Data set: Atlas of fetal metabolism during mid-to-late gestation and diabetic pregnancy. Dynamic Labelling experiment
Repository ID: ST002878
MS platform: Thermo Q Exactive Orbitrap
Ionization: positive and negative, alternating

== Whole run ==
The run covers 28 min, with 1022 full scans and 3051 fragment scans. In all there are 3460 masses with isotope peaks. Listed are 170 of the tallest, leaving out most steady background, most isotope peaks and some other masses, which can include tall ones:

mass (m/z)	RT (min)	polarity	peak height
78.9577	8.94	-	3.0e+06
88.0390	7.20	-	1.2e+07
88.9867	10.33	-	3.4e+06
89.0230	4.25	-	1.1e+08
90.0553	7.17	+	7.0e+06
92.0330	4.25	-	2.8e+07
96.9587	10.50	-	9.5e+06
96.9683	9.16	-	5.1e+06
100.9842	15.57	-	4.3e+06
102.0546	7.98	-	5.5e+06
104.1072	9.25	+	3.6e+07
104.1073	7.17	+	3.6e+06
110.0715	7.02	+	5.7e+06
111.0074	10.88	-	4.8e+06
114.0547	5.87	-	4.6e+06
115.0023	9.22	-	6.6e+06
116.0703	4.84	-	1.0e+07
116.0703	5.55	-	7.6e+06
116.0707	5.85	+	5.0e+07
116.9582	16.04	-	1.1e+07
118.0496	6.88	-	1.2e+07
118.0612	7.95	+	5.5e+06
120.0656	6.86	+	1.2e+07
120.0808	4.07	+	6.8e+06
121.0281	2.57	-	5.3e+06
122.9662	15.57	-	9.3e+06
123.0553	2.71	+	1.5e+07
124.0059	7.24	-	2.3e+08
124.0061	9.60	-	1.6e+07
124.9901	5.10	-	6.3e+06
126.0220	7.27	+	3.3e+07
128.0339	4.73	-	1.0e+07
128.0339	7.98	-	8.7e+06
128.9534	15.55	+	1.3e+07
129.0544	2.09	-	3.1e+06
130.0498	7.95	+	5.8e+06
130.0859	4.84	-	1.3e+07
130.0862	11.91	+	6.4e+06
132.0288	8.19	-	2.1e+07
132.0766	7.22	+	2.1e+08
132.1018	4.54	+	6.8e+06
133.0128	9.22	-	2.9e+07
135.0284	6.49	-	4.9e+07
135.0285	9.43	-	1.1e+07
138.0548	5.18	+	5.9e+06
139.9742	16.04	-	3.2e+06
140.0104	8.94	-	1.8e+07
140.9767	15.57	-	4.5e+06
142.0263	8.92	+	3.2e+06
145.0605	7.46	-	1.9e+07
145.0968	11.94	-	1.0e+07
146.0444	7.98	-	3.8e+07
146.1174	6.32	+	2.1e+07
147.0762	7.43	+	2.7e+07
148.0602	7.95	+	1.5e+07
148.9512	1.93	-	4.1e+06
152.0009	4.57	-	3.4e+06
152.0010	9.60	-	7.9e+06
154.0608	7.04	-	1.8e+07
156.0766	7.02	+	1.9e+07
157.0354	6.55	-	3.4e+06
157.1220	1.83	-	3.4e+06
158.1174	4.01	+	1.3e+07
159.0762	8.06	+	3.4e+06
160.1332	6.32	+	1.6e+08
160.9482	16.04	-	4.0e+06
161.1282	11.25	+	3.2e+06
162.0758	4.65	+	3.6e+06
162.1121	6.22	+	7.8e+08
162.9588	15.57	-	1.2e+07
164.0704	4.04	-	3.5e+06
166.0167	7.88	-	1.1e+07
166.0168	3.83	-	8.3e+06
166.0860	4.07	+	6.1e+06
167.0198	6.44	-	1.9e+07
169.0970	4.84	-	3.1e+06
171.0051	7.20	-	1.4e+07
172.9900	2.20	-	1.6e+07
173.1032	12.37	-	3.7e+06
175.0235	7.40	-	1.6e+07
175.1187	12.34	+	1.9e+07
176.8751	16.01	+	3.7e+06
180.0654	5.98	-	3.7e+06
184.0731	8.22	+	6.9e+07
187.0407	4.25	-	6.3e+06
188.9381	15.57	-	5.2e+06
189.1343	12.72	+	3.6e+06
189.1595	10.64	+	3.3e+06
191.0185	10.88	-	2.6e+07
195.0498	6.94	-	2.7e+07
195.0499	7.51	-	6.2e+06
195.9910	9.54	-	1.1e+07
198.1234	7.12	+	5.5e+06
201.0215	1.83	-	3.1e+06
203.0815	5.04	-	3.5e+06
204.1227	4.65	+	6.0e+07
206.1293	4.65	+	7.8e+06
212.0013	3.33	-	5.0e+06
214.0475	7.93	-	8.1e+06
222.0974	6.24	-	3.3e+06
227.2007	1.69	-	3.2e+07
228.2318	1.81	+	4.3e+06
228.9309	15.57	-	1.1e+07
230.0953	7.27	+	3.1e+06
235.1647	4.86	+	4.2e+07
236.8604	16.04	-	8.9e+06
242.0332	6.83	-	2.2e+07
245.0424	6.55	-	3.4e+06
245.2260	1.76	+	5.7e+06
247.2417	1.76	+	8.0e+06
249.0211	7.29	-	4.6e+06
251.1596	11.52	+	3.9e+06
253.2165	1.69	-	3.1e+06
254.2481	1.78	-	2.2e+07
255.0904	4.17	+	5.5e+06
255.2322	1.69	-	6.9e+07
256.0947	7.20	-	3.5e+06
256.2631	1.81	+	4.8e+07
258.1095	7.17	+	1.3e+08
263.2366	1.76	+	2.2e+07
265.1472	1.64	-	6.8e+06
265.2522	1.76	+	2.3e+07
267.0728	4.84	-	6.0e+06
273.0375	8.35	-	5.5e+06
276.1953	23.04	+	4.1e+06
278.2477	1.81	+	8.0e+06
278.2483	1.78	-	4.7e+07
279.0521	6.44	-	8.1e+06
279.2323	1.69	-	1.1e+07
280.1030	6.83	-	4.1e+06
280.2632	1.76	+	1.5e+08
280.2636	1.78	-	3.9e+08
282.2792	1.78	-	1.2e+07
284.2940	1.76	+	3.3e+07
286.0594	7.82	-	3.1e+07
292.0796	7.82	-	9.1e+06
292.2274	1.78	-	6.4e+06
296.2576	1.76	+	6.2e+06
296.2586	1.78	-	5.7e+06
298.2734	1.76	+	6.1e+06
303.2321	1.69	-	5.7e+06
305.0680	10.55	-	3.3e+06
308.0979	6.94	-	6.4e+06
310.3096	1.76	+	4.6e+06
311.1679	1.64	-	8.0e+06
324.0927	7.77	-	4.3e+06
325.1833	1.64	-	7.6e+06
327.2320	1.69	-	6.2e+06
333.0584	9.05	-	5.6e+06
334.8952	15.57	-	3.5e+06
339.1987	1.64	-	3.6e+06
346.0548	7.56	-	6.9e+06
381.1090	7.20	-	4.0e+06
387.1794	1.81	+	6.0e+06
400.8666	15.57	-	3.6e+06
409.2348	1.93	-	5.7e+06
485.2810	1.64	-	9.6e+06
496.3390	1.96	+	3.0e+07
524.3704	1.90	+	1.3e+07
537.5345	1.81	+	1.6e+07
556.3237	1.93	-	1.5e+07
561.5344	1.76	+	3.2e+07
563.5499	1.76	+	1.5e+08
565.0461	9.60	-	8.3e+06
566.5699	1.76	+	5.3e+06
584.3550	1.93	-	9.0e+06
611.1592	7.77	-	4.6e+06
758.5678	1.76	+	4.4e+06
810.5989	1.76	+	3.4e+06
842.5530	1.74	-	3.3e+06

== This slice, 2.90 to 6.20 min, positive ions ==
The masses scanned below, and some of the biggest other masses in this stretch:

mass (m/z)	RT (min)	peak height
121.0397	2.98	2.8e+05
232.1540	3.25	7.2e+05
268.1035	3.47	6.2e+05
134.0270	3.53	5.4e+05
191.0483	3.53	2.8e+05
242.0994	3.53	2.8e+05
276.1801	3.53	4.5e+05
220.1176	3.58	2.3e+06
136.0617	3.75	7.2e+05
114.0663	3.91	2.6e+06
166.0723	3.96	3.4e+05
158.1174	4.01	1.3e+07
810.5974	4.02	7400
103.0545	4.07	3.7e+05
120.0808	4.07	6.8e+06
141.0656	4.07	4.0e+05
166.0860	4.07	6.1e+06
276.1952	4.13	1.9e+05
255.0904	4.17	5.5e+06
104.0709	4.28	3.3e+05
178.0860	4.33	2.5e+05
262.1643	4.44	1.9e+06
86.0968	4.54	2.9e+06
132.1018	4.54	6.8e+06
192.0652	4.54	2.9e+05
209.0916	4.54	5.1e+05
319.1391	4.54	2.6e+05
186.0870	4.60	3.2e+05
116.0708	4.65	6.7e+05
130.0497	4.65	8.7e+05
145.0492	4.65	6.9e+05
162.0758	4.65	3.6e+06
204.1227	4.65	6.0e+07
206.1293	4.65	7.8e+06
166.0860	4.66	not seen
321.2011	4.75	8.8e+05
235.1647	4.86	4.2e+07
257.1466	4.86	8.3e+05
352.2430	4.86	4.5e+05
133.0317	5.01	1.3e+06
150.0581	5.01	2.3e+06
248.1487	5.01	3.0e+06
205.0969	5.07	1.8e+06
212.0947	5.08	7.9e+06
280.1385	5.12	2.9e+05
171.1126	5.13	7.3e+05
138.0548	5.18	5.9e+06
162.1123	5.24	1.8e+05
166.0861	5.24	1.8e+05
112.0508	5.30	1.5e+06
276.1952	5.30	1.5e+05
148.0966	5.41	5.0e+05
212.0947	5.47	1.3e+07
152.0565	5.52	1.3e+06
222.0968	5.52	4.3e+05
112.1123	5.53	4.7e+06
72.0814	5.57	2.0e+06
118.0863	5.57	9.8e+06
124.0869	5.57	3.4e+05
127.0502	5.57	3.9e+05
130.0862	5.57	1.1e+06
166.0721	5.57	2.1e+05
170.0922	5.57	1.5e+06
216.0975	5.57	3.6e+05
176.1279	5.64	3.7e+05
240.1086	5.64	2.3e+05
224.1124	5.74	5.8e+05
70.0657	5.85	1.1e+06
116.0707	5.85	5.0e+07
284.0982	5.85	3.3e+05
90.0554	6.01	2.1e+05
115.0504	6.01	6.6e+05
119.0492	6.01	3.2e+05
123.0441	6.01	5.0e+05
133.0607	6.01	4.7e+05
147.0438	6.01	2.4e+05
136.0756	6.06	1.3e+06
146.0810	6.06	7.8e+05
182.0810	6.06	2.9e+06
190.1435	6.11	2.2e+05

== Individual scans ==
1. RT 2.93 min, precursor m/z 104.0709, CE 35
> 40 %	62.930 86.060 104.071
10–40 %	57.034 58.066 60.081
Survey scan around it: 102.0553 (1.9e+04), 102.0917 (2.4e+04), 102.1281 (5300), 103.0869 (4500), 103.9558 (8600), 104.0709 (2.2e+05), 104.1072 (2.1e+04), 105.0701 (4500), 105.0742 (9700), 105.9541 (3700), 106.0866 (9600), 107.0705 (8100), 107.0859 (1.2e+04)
Ion C4H10NO2+, likely [M+H]+ of C4H9NO2; structure open. Likely class: Carboxylic acids and derivatives.
Assigned peaks: m/z 57.034 C3H5O+ (CH5NO lost); m/z 58.066 C3H8N+ (CH2O2 lost); m/z 60.081 C3H10N+ (CO2 lost); m/z 86.060 C4H8NO+ (H2O lost); m/z 104.071 precursor
Chance of each structure for C4H9NO2 [M+H]+: 3-aminoisobutanoic acid, CC(CN)C(=O)O, p=0.23; something else, p=0.77

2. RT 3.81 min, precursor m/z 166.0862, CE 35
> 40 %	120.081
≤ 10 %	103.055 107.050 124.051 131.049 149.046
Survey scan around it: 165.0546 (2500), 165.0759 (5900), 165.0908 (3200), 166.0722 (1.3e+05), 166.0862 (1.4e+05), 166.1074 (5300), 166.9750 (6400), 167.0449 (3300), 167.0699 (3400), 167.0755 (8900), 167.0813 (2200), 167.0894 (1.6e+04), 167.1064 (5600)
C9H11NO2, seen as [M+H]+; assigned to Phenylalanine, NC(Cc1ccccc1)C(=O)O. Likely class: Carboxylic acids and derivatives.
Assigned peaks: m/z 120.081 C8H10N+ phenylalanine immonium
Chance of each structure for C9H11NO2 [M+H]+: Phenylalanine, NC(Cc1ccccc1)C(=O)O, p=0.93; something else, p=0.07

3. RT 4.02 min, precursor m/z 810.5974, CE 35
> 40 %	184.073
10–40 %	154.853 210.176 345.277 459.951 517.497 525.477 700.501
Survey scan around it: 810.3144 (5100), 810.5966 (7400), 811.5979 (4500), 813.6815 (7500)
Ion C46H85NO8P+, likely [M+H]+ of C46H84NO8P; structure open. Likely class: Glycerophospholipids.
Assigned peaks: m/z 184.073 C5H15NO4P+; m/z 517.497 C35H65O2+; m/z 700.501 C39H73O8P+•

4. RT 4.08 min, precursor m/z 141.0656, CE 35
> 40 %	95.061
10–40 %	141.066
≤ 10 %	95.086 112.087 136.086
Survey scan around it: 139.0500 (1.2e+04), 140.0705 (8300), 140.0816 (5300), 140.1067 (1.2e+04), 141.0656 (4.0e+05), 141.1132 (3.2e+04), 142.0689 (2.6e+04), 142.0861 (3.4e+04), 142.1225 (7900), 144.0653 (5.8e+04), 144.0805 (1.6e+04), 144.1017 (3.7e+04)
Ion C6H9N2O2+, likely [M+H]+ of C6H8N2O2; structure open.
Assigned peaks: m/z 95.061 C5H7N2+ (CH2O2 lost); m/z 141.066 precursor
Chance of each structure for C6H8N2O2 [M+H]+: Methylimidazoleacetic acid, Cn1cnc(CC(=O)O)c1, p=0.26; something else, p=0.74

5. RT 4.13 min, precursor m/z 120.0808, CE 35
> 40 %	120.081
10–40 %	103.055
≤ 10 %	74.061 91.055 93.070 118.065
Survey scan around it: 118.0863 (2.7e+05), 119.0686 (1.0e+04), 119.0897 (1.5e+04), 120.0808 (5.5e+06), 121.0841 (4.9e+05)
Composition C8H10N+; not identified further. May be an in-source fragment.
Assigned peaks: m/z 91.055 C7H7+ (CH3N lost); m/z 93.070 C7H9+ (HCN lost); m/z 103.055 C8H7+ (NH3 lost); m/z 120.081 precursor

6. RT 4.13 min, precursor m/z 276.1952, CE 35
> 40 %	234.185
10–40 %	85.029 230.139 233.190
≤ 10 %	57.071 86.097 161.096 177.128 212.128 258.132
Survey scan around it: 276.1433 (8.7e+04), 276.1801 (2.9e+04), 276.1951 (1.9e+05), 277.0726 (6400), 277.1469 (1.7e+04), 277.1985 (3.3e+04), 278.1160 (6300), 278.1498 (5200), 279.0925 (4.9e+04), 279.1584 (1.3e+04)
Ion formula probably C17H26NO2+.
Assigned peaks: m/z 57.071 C4H9+; m/z 85.029 C4H5O2+ (C13H21N lost); m/z 86.097 C5H12N+ (C12H14O2 lost); m/z 161.096 C11H13O+ (C6H13NO lost); m/z 177.128 C12H17O+ (C5H9NO lost); m/z 233.190 C16H25O+ (HNCO lost); m/z 234.185 C15H24NO+ (C2H2O lost)

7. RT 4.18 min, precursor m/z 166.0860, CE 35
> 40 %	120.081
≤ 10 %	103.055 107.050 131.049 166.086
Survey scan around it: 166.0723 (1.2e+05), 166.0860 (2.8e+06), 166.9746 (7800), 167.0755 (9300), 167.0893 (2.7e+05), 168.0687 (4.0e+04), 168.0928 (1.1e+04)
C9H11NO2, seen as [M+H]+; assigned to Phenylalanine, NC(Cc1ccccc1)C(=O)O. Likely class: Carboxylic acids and derivatives.
Assigned peaks: m/z 103.055 C8H7+ (CH5NO2 lost); m/z 120.081 C8H10N+ phenylalanine immonium; m/z 166.086 precursor
Chance of each structure for C9H11NO2 [M+H]+: Phenylalanine, NC(Cc1ccccc1)C(=O)O, p=0.94; something else, p=0.06

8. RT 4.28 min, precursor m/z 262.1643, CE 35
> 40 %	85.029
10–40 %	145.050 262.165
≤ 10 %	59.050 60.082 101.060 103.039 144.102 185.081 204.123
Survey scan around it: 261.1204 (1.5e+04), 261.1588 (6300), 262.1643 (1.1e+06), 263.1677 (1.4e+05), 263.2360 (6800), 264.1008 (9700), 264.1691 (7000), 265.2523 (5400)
Fragments are those of a acylcarnitine. Mass fits CAR 5:0;O, C12H23NO5, as [M+H]+. The places of the oxygens and of any double bond are not determined.
Assigned peaks: m/z 60.082 C3H10N+; m/z 85.029 C4H5O2+ (C8H19NO3 lost); m/z 144.102 C7H14NO2+ (C5H10O3 lost); m/z 145.050 C6H9O4+ (C6H15NO lost); m/z 262.165 precursor

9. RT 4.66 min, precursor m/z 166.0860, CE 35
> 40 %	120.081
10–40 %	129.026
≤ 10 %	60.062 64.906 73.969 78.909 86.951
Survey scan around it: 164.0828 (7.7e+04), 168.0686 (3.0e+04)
Ion C9H12NO2+, likely [M+H]+ of C9H11NO2; structure open.
Assigned peaks: m/z 120.081 C8H10N+ (CH2O2 lost)
Chance of each structure for C9H11NO2 [M+H]+: Phenylalanine, NC(Cc1ccccc1)C(=O)O, p=0.17; something else, p=0.83

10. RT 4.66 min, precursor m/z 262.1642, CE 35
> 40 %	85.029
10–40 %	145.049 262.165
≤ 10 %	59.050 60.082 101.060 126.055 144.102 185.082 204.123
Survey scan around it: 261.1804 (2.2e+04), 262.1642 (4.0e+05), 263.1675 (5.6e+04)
Level 3: CAR 5:0;O | C12H23NO5 | [M+H]+.
Assigned peaks: m/z 60.082 C3H10N+; m/z 85.029 C4H5O2+ (C8H19NO3 lost); m/z 144.102 C7H14NO2+ (C5H10O3 lost); m/z 145.049 C6H9O4+ (C6H15NO lost); m/z 262.165 precursor

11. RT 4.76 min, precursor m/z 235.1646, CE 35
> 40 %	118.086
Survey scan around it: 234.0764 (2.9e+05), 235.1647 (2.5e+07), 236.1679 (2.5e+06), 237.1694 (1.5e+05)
Composition C10H23N2O4+; not identified further. This ion alone may not settle the call.
Assigned peaks: m/z 118.086 C5H12NO2+ (C5H11NO2 lost)

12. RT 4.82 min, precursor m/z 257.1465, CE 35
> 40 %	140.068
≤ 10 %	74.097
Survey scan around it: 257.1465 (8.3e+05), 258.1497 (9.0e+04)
Composition C10H22N2NaO4+; not identified further. Likely class: Carboxylic acids and derivatives.
Assigned peaks: m/z 140.068 C5H11NNaO2+ (C5H11NO2 lost)

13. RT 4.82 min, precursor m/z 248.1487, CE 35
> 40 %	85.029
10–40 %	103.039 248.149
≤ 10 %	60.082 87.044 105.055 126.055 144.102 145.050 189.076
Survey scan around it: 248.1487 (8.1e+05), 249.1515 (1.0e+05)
[M+H]+ of CAR 4:0;O, C11H21NO5; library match, given at the level the spectrum supports.
Assigned peaks: m/z 60.082 C3H10N+ (C8H12O5 lost); m/z 85.029 C4H5O2+ (C7H17NO3 lost); m/z 103.039 C4H7O3+ (C7H15NO2 lost); m/z 144.102 C7H14NO2+ (C4H8O3 lost); m/z 189.076 C8H13O5+ (C3H9N lost); m/z 248.149 precursor

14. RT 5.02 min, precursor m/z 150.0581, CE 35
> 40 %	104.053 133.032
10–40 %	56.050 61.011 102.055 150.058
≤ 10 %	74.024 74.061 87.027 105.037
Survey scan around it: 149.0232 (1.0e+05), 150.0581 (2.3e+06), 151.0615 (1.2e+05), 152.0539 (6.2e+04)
[M+H]+ of Methionine (C5H11NO2S); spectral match. S(C)CCC(N)C(=O)O. Compound class: Carboxylic acids and derivatives.
Assigned peaks: m/z 56.050 C3H6N+ (C2H6O2S lost); m/z 61.011 C2H5S+ (C3H7NO2 lost); m/z 74.024 C2H4NO2+ (C3H8S lost); m/z 74.061 C3H8NO+ (C2H4OS lost); m/z 87.027 C4H7S+ (CH5NO2 lost); m/z 102.055 C4H8NO2+ (CH4S lost); m/z 104.053 C4H10NS+ (CH2O2 lost); m/z 105.037 C4H9OS+ (CH3NO lost); m/z 133.032 C5H9O2S+ (NH3 lost); m/z 150.058 precursor

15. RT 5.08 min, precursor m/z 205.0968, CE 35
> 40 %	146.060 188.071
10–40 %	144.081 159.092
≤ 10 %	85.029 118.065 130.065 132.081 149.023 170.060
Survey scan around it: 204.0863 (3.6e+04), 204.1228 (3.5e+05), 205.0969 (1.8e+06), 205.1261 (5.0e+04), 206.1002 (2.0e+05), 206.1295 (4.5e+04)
Tryptophan, C11H12N2O2, [M+H]+, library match (level 2). SMILES NC(Cc1c[nH]c2ccccc12)C(=O)O Alternative with the same formula: O=C(O)CNCc1c[nH]c2ccccc12. Compound class: Organoheterocyclic compounds / Indoles and derivatives.
Assigned peaks: m/z 118.065 C8H8N+ (C3H5NO2 lost); m/z 130.065 C9H8N+ (C2H5NO2 lost); m/z 132.081 C9H10N+ (C2H3NO2 lost); m/z 144.081 C10H10N+ (CH3NO2 lost); m/z 146.060 C9H8NO+ (C2H5NO lost); m/z 159.092 C10H11N2+ (CH2O2 lost); m/z 170.060 C11H8NO+ (H2O + NH3 lost); m/z 188.071 C11H10NO2+ (NH3 lost)

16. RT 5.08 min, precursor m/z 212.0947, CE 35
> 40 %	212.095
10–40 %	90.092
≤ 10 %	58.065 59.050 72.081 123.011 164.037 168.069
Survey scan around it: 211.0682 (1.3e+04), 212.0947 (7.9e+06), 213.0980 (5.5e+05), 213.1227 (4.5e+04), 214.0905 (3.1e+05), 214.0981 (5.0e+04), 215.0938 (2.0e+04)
Composition C7H18NO4S+; not identified further.
Assigned peaks: m/z 58.065 C3H8N+ (C4H10O4S lost); m/z 59.050 C3H7O+ (C4H11NO3S lost); m/z 72.081 C4H10N+ (C3H8O4S lost); m/z 90.092 C4H12NO+ (C3H6O3S lost); m/z 123.011 C3H7O3S+ (C4H11NO lost); m/z 164.037 C5H10NO3S+; m/z 168.069 C5H14NO3S+ (C2H4O lost); m/z 212.095 precursor

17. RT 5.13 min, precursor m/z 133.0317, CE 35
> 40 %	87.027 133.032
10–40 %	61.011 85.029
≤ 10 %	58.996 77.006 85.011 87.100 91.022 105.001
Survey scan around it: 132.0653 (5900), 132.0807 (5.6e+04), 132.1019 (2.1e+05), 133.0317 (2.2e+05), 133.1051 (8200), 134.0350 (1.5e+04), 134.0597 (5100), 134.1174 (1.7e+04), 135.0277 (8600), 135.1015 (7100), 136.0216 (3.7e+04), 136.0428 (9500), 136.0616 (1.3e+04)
Elutes with scan 14, and the two masses fit one molecule, C5H11NO2S, as [M+H]+ there and [M+H-NH3]+ here. That would make the ion C5H9O2S+.
Assigned peaks: m/z 58.996 C2H3S+ (C3H6O2 lost); m/z 61.011 C2H5S+ (C3H4O2 lost); m/z 77.006 C2H5OS+ (C3H4O lost); m/z 85.011 C4H5S+ (CH4O2 lost); m/z 85.029 C4H5O2+ (CH4S lost); m/z 87.027 C4H7S+ (CH2O2 lost); m/z 91.022 C3H7OS+ (C2H2O lost); m/z 105.001 C3H5O2S+ (C2H4 lost); m/z 133.032 precursor
Chance of each structure for C5H8O2S [M+H]+: 3-methylsulfanyloxolan-2-one, CSC1CCOC1=O, p=0.42; something else, p=0.58

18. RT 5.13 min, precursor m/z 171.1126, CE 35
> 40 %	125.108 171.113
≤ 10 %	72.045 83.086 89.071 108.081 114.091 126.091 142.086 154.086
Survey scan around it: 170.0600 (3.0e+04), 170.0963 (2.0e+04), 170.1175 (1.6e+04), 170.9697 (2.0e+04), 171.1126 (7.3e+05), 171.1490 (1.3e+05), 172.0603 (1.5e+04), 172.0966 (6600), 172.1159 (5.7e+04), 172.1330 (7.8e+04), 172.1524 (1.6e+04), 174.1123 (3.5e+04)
Composition C8H15N2O2+; not identified further.
Assigned peaks: m/z 72.045 C3H6NO+ (C5H9NO lost); m/z 83.086 C6H11+ (C2H4N2O2 lost); m/z 89.071 C3H9N2O+ (C5H6O lost); m/z 108.081 C7H10N+ (CH5NO2 lost); m/z 114.091 C6H12NO+ (C2H3NO lost); m/z 125.108 C7H13N2+ (CH2O2 lost); m/z 126.091 C7H12NO+ (CH3NO lost); m/z 142.086 C7H12NO2+ (CH3N lost); m/z 154.086 C8H12NO2+ (NH3 lost); m/z 171.113 precursor

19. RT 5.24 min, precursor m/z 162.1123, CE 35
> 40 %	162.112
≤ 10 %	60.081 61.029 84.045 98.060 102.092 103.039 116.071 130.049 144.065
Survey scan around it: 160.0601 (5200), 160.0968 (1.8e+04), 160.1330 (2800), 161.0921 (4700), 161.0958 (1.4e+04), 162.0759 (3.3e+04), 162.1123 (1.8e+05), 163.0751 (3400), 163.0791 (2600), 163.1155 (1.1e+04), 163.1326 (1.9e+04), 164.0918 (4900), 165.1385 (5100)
Composition C7H16NO3+; not identified further.
Assigned peaks: m/z 60.081 C3H10N+ (C4H6O3 lost); m/z 61.029 C2H5O2+ (C5H11NO lost); m/z 84.045 C4H6NO+; m/z 98.060 C5H8NO+; m/z 102.092 C5H12NO+ (C2H4O2 lost); m/z 103.039 C4H7O3+ (C3H9N lost); m/z 116.071 C5H10NO2+ (C2H6O lost); m/z 162.112 precursor

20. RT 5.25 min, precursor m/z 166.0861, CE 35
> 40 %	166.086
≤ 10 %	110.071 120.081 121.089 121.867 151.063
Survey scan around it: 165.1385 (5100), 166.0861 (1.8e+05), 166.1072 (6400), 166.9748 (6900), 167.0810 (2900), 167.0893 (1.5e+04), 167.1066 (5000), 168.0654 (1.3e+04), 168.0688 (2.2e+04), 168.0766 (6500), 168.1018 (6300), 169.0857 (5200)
Composition C9H12NO2+; not identified further.
Assigned peaks: m/z 120.081 C8H10N+ (CH2O2 lost); m/z 121.089 C8H11N+•; m/z 151.063 C8H9NO2+•; m/z 166.086 precursor

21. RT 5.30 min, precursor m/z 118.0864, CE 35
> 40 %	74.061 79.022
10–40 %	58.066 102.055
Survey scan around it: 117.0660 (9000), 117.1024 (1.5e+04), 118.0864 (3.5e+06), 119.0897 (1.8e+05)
Composition C5H12NO2+; not identified further.
Assigned peaks: m/z 58.066 C3H8N+ (C2H4O2 lost); m/z 74.061 C3H8NO+ (C2H4O lost); m/z 102.055 C4H8NO2+ (CH4 lost)

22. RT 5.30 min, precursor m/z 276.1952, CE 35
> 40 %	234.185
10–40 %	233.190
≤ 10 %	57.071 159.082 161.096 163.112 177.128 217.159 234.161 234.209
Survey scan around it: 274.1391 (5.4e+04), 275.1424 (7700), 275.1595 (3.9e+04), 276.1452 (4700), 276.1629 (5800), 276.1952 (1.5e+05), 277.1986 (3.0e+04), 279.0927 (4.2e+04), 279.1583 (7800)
Composition C17H26NO2+; not identified further.
Assigned peaks: m/z 57.071 C4H9+; m/z 161.096 C11H13O+ (C6H13NO lost); m/z 177.128 C12H17O+ (C5H9NO lost); m/z 233.190 C16H25O+ (HNCO lost); m/z 234.185 C15H24NO+ (C2H2O lost)

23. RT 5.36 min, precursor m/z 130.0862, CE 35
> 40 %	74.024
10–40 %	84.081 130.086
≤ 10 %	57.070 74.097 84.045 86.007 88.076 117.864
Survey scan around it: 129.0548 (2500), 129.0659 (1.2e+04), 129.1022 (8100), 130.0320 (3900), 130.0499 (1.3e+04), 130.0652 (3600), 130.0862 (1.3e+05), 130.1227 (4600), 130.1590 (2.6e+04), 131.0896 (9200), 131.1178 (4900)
Composition C6H12NO2+; not identified further. Likely class: Carboxylic acids and derivatives.
Assigned peaks: m/z 74.024 C2H4NO2+ (C4H8 lost); m/z 84.045 C4H6NO+ (C2H6O lost); m/z 84.081 C5H10N+ (CH2O2 lost); m/z 88.076 C4H10NO+ (C2H2O lost); m/z 130.086 precursor

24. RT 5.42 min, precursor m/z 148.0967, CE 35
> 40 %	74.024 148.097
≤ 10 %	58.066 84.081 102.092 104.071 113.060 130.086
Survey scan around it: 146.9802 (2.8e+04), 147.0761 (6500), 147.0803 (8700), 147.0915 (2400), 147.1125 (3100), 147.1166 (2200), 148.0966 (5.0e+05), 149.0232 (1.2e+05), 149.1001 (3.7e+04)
Formula C6H13NO3, ion [M+H]+. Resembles Hydroxyisoleucine (CC(O)C(C)C(N)C(=O)O) but not peak for peak; possibly an isomer. Belongs to Carboxylic acids and derivatives.
Assigned peaks: m/z 58.066 C3H8N+ (C3H6O3 lost); m/z 74.024 C2H4NO2+ (C4H10O lost); m/z 84.081 C5H10N+ (CH2O2 + H2O lost); m/z 102.092 C5H12NO+ (CH2O2 lost); m/z 113.060 C6H9O2+ (H2O + NH3 lost); m/z 130.086 C6H12NO2+ (H2O lost); m/z 148.097 precursor

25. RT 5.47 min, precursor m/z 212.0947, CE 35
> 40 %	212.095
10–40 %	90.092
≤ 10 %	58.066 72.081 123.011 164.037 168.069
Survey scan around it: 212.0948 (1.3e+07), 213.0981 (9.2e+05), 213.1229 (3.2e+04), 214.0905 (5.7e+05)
Composition C7H18NO4S+; not identified further. Likely class: Organic sulfonic acids and derivatives.
Assigned peaks: m/z 58.066 C3H8N+ (C4H10O4S lost); m/z 72.081 C4H10N+ (C3H8O4S lost); m/z 90.092 C4H12NO+ (C3H6O3S lost); m/z 123.011 C3H7O3S+ (C4H11NO lost); m/z 168.069 C5H14NO3S+ (C2H4O lost); m/z 212.095 precursor

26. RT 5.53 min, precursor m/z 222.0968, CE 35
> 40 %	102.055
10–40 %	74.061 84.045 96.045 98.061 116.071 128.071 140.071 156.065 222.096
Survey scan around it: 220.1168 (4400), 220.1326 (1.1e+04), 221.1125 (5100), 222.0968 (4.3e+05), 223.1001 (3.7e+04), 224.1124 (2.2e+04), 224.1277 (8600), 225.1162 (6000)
Ion C8H16NO6+, likely [M+H]+ of C8H15NO6; structure open.
Assigned peaks: m/z 74.061 C3H8NO+ (C5H8O5 lost); m/z 84.045 C4H6NO+ (C4H10O5 lost); m/z 96.045 C5H6NO+; m/z 98.061 C5H8NO+ (C3H8O5 lost); m/z 102.055 C4H8NO2+ (C4H8O4 lost); m/z 116.071 C5H10NO2+ (C3H6O4 lost); m/z 128.071 C6H10NO2+ (C2H6O4 lost); m/z 140.071 C7H10NO2+; m/z 156.065 C7H10NO3+; m/z 222.096 precursor
Chance of each structure for C8H15NO6 [M+H]+: CN(C=O)C1C(O)OC(CO)C(O)C1O, p=0.18; O=CCNC1C(O)OC(CO)C(O)C1O, p=0.04; CC(O)C(NC(C(=O)O)C(C)O)C(=O)O (in silico), p=0.03; something else, p=0.75

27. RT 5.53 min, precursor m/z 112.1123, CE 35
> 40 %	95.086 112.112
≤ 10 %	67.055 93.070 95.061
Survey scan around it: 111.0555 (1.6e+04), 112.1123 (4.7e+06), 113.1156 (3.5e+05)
Composition C7H14N+; not identified further.
Assigned peaks: m/z 67.055 C5H7+ (C2H7N lost); m/z 95.086 C7H11+ (NH3 lost); m/z 112.112 precursor

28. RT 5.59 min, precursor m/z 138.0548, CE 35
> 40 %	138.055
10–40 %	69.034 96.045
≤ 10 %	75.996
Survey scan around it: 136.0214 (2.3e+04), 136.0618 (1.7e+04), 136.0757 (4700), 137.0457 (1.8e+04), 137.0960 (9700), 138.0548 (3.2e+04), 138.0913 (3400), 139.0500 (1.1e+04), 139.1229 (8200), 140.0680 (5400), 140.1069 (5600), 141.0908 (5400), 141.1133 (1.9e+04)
Composition C7H8NO2+; not identified further.
Assigned peaks: m/z 69.034 C4H5O+ (C3H3NO lost); m/z 96.045 C5H6NO+ (C2H2O lost); m/z 138.055 precursor

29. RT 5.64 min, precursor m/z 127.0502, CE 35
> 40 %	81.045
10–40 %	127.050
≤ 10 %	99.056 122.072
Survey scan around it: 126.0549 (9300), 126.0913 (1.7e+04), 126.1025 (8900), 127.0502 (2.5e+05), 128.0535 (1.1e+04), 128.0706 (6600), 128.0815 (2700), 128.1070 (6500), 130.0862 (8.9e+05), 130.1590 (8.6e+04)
Composition C5H7N2O2+; not identified further.
Assigned peaks: m/z 81.045 C4H5N2+ (CH2O2 lost); m/z 99.056 C4H7N2O+ (CO lost); m/z 127.050 precursor
Chance of each structure for C5H6N2O2 [M+H]+: 1-Imidazoleacetic acid, O=C(O)Cn1ccnc1, p=0.11; 4-imidazoleacetic acid, O=C(O)Cc1cnc[nH]1, p=0.11; something else, p=0.78

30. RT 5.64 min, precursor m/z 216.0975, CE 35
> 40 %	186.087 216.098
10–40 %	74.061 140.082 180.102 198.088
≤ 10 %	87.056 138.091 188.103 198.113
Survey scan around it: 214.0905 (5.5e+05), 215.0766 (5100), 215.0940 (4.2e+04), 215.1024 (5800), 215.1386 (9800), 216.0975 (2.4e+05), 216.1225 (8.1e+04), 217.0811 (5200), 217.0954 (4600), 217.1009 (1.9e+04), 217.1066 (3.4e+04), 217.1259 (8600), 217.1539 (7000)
Composition C8H14N3O4+; not identified further.
Assigned peaks: m/z 74.061 C3H8NO+ (C5H6N2O3 lost); m/z 87.056 C3H7N2O+ (C5H7NO3 lost); m/z 140.082 C6H10N3O+ (C2H4O3 lost); m/z 186.087 C7H12N3O3+ (CH2O lost); m/z 188.103 C7H14N3O3+ (CO lost); m/z 198.088 C8H12N3O3+ (H2O lost); m/z 216.098 precursor

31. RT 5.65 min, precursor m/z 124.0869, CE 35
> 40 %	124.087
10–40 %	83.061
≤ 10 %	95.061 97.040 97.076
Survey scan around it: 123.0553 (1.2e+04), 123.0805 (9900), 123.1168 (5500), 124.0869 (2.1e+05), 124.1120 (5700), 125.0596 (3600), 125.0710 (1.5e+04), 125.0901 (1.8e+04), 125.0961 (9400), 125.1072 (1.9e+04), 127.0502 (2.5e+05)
Composition C6H10N3+; not identified further. May be an in-source fragment.
Assigned peaks: m/z 83.061 C4H7N2+ (C2H3N lost); m/z 95.061 C5H7N2+ (CH3N lost); m/z 97.076 C5H9N2+ (HCN lost); m/z 124.087 precursor

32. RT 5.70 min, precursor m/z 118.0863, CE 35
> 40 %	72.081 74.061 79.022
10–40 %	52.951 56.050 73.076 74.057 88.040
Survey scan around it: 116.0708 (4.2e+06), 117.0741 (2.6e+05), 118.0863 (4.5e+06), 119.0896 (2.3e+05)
Composition C5H12NO2+; not identified further.
Assigned peaks: m/z 56.050 C3H6N+ (C2H6O2 lost); m/z 72.081 C4H10N+ (CH2O2 lost); m/z 74.061 C3H8NO+ (C2H4O lost); m/z 88.040 C3H6NO2+ (C2H6 lost)

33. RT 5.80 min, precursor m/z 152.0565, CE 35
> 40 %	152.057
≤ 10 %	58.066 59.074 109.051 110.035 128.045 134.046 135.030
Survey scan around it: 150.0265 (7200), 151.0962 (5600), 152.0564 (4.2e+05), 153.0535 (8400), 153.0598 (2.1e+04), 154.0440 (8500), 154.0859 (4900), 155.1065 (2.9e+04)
[M+H]+, C5H5N5O, c1nc2[nH]c(N)nc(=O)c2[nH]1, guanine [level 2]. Compound class: Organoheterocyclic compounds > Imidazopyrimidines.
Assigned peaks: m/z 109.051 C4H5N4+ (HNCO lost); m/z 110.035 C4H4N3O+ (CH2N2 lost); m/z 134.046 C5H4N5+ (H2O lost); m/z 135.030 C5H3N4O+ (NH3 lost); m/z 152.057 precursor

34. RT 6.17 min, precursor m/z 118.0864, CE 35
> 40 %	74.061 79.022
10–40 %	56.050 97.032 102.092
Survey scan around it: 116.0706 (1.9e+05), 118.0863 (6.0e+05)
Composition C5H12NO2+; not identified further.
Assigned peaks: m/z 56.050 C3H6N+ (C2H6O2 lost); m/z 74.061 C3H8NO+ (C2H4O lost)

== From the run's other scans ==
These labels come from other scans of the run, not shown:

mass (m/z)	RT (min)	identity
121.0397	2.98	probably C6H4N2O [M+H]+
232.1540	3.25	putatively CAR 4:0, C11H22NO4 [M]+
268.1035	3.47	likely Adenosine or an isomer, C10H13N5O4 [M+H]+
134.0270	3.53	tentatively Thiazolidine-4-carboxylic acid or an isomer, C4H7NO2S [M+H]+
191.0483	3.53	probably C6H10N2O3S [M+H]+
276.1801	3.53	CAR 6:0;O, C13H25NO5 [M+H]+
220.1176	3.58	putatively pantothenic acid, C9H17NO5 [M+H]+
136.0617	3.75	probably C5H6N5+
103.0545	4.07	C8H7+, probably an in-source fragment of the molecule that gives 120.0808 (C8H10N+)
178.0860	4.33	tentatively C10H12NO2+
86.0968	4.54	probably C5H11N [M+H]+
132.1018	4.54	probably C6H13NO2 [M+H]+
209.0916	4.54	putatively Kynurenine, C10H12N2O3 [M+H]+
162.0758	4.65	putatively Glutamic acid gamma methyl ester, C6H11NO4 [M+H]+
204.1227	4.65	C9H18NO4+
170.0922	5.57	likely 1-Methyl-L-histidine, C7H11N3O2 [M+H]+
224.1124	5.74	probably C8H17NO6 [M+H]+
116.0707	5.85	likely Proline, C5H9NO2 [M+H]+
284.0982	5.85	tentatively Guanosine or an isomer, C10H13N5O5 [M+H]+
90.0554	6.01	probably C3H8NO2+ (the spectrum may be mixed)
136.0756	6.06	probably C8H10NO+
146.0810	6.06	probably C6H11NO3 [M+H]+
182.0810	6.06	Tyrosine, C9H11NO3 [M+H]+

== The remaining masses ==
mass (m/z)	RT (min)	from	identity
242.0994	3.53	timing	probably [M+Na]+ of the molecule that gives 220.1176 (putatively pantothenic acid)
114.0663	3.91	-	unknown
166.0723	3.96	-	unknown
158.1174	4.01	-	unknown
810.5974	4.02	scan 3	probably C46H84NO8P [M+H]+
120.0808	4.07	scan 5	C8H10N+
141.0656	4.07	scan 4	probably C6H8N2O2 [M+H]+
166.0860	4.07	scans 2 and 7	Phenylalanine, C9H11NO2 [M+H]+
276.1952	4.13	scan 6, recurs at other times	tentatively C17H26NO2+ (perhaps background, or a peak's tail)
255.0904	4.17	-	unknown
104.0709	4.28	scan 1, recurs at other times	probably C4H9NO2 [M+H]+ (perhaps background, or a peak's tail)
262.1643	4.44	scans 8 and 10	CAR 5:0;O, C12H23NO5 [M+H]+
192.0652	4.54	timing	probably [M+H-NH3]+ of the molecule that gives 209.0916 (putatively Kynurenine)
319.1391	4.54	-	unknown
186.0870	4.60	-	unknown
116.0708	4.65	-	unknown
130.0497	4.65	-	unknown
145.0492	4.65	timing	probably [M+H-NH3]+ of the molecule that gives 162.0758 (putatively Glutamic acid gamma methyl ester)
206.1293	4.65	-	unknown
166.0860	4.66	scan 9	probably C9H11NO2 [M+H]+ (not in the survey scan, so doubtful)
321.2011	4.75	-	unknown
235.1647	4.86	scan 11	probably C10H23N2O4+
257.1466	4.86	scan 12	C10H22N2NaO4+
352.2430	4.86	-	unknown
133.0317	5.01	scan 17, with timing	probably [M+H-NH3]+ of the molecule that gives 150.0581 (putatively Methionine)
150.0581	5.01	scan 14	putatively Methionine, C5H11NO2S [M+H]+
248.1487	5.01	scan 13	putatively CAR 4:0;O, C11H21NO5 [M+H]+
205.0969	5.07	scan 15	putatively Tryptophan or an isomer, C11H12N2O2 [M+H]+
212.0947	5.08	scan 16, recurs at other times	C7H18NO4S+ (perhaps background, or a peak's tail)
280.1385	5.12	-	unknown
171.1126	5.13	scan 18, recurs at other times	C8H15N2O2+ (perhaps background, or a peak's tail)
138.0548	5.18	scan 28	C7H8NO2+
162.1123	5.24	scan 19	C7H16NO3+
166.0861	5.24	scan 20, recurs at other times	C9H12NO2+ (perhaps background, or a peak's tail)
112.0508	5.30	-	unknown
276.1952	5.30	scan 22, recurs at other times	C17H26NO2+ (perhaps background, or a peak's tail)
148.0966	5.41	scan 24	tentatively Hydroxyisoleucine or an isomer, C6H13NO3 [M+H]+
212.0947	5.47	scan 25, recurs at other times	C7H18NO4S+ (perhaps background, or a peak's tail)
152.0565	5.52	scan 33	putatively guanine, C5H5N5O [M+H]+
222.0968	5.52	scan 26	probably C8H15NO6 [M+H]+
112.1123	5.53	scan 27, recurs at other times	C7H14N+ (perhaps background, or a peak's tail)
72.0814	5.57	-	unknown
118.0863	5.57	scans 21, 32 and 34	C5H12NO2+
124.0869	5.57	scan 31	C6H10N3+
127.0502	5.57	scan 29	C5H7N2O2+
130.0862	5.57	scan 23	C6H12NO2+
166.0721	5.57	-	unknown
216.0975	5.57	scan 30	C8H14N3O4+
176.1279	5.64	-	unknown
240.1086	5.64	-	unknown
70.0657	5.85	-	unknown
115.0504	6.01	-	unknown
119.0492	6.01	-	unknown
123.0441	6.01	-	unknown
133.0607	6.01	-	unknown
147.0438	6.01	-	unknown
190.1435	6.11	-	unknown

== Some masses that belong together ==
- At 3.58 min, 2 masses probably come from one molecule, putatively pantothenic acid (C9H17NO5): 220.1176 [M+H]+ and 242.0994 [M+Na]+.
- At 4.54 min, 2 masses probably come from one molecule, putatively Kynurenine (C10H12N2O3): 209.0916 [M+H]+ and 192.0652 [M+H-NH3]+.
- At 4.65 min, 2 masses probably come from one molecule, putatively Glutamic acid gamma methyl ester (C6H11NO4): 162.0758 [M+H]+ and 145.0492 [M+H-NH3]+.
- At 5.01 min, 2 masses probably come from one molecule, putatively Methionine (C5H11NO2S): 150.0581 [M+H]+ and 133.0317 [M+H-NH3]+.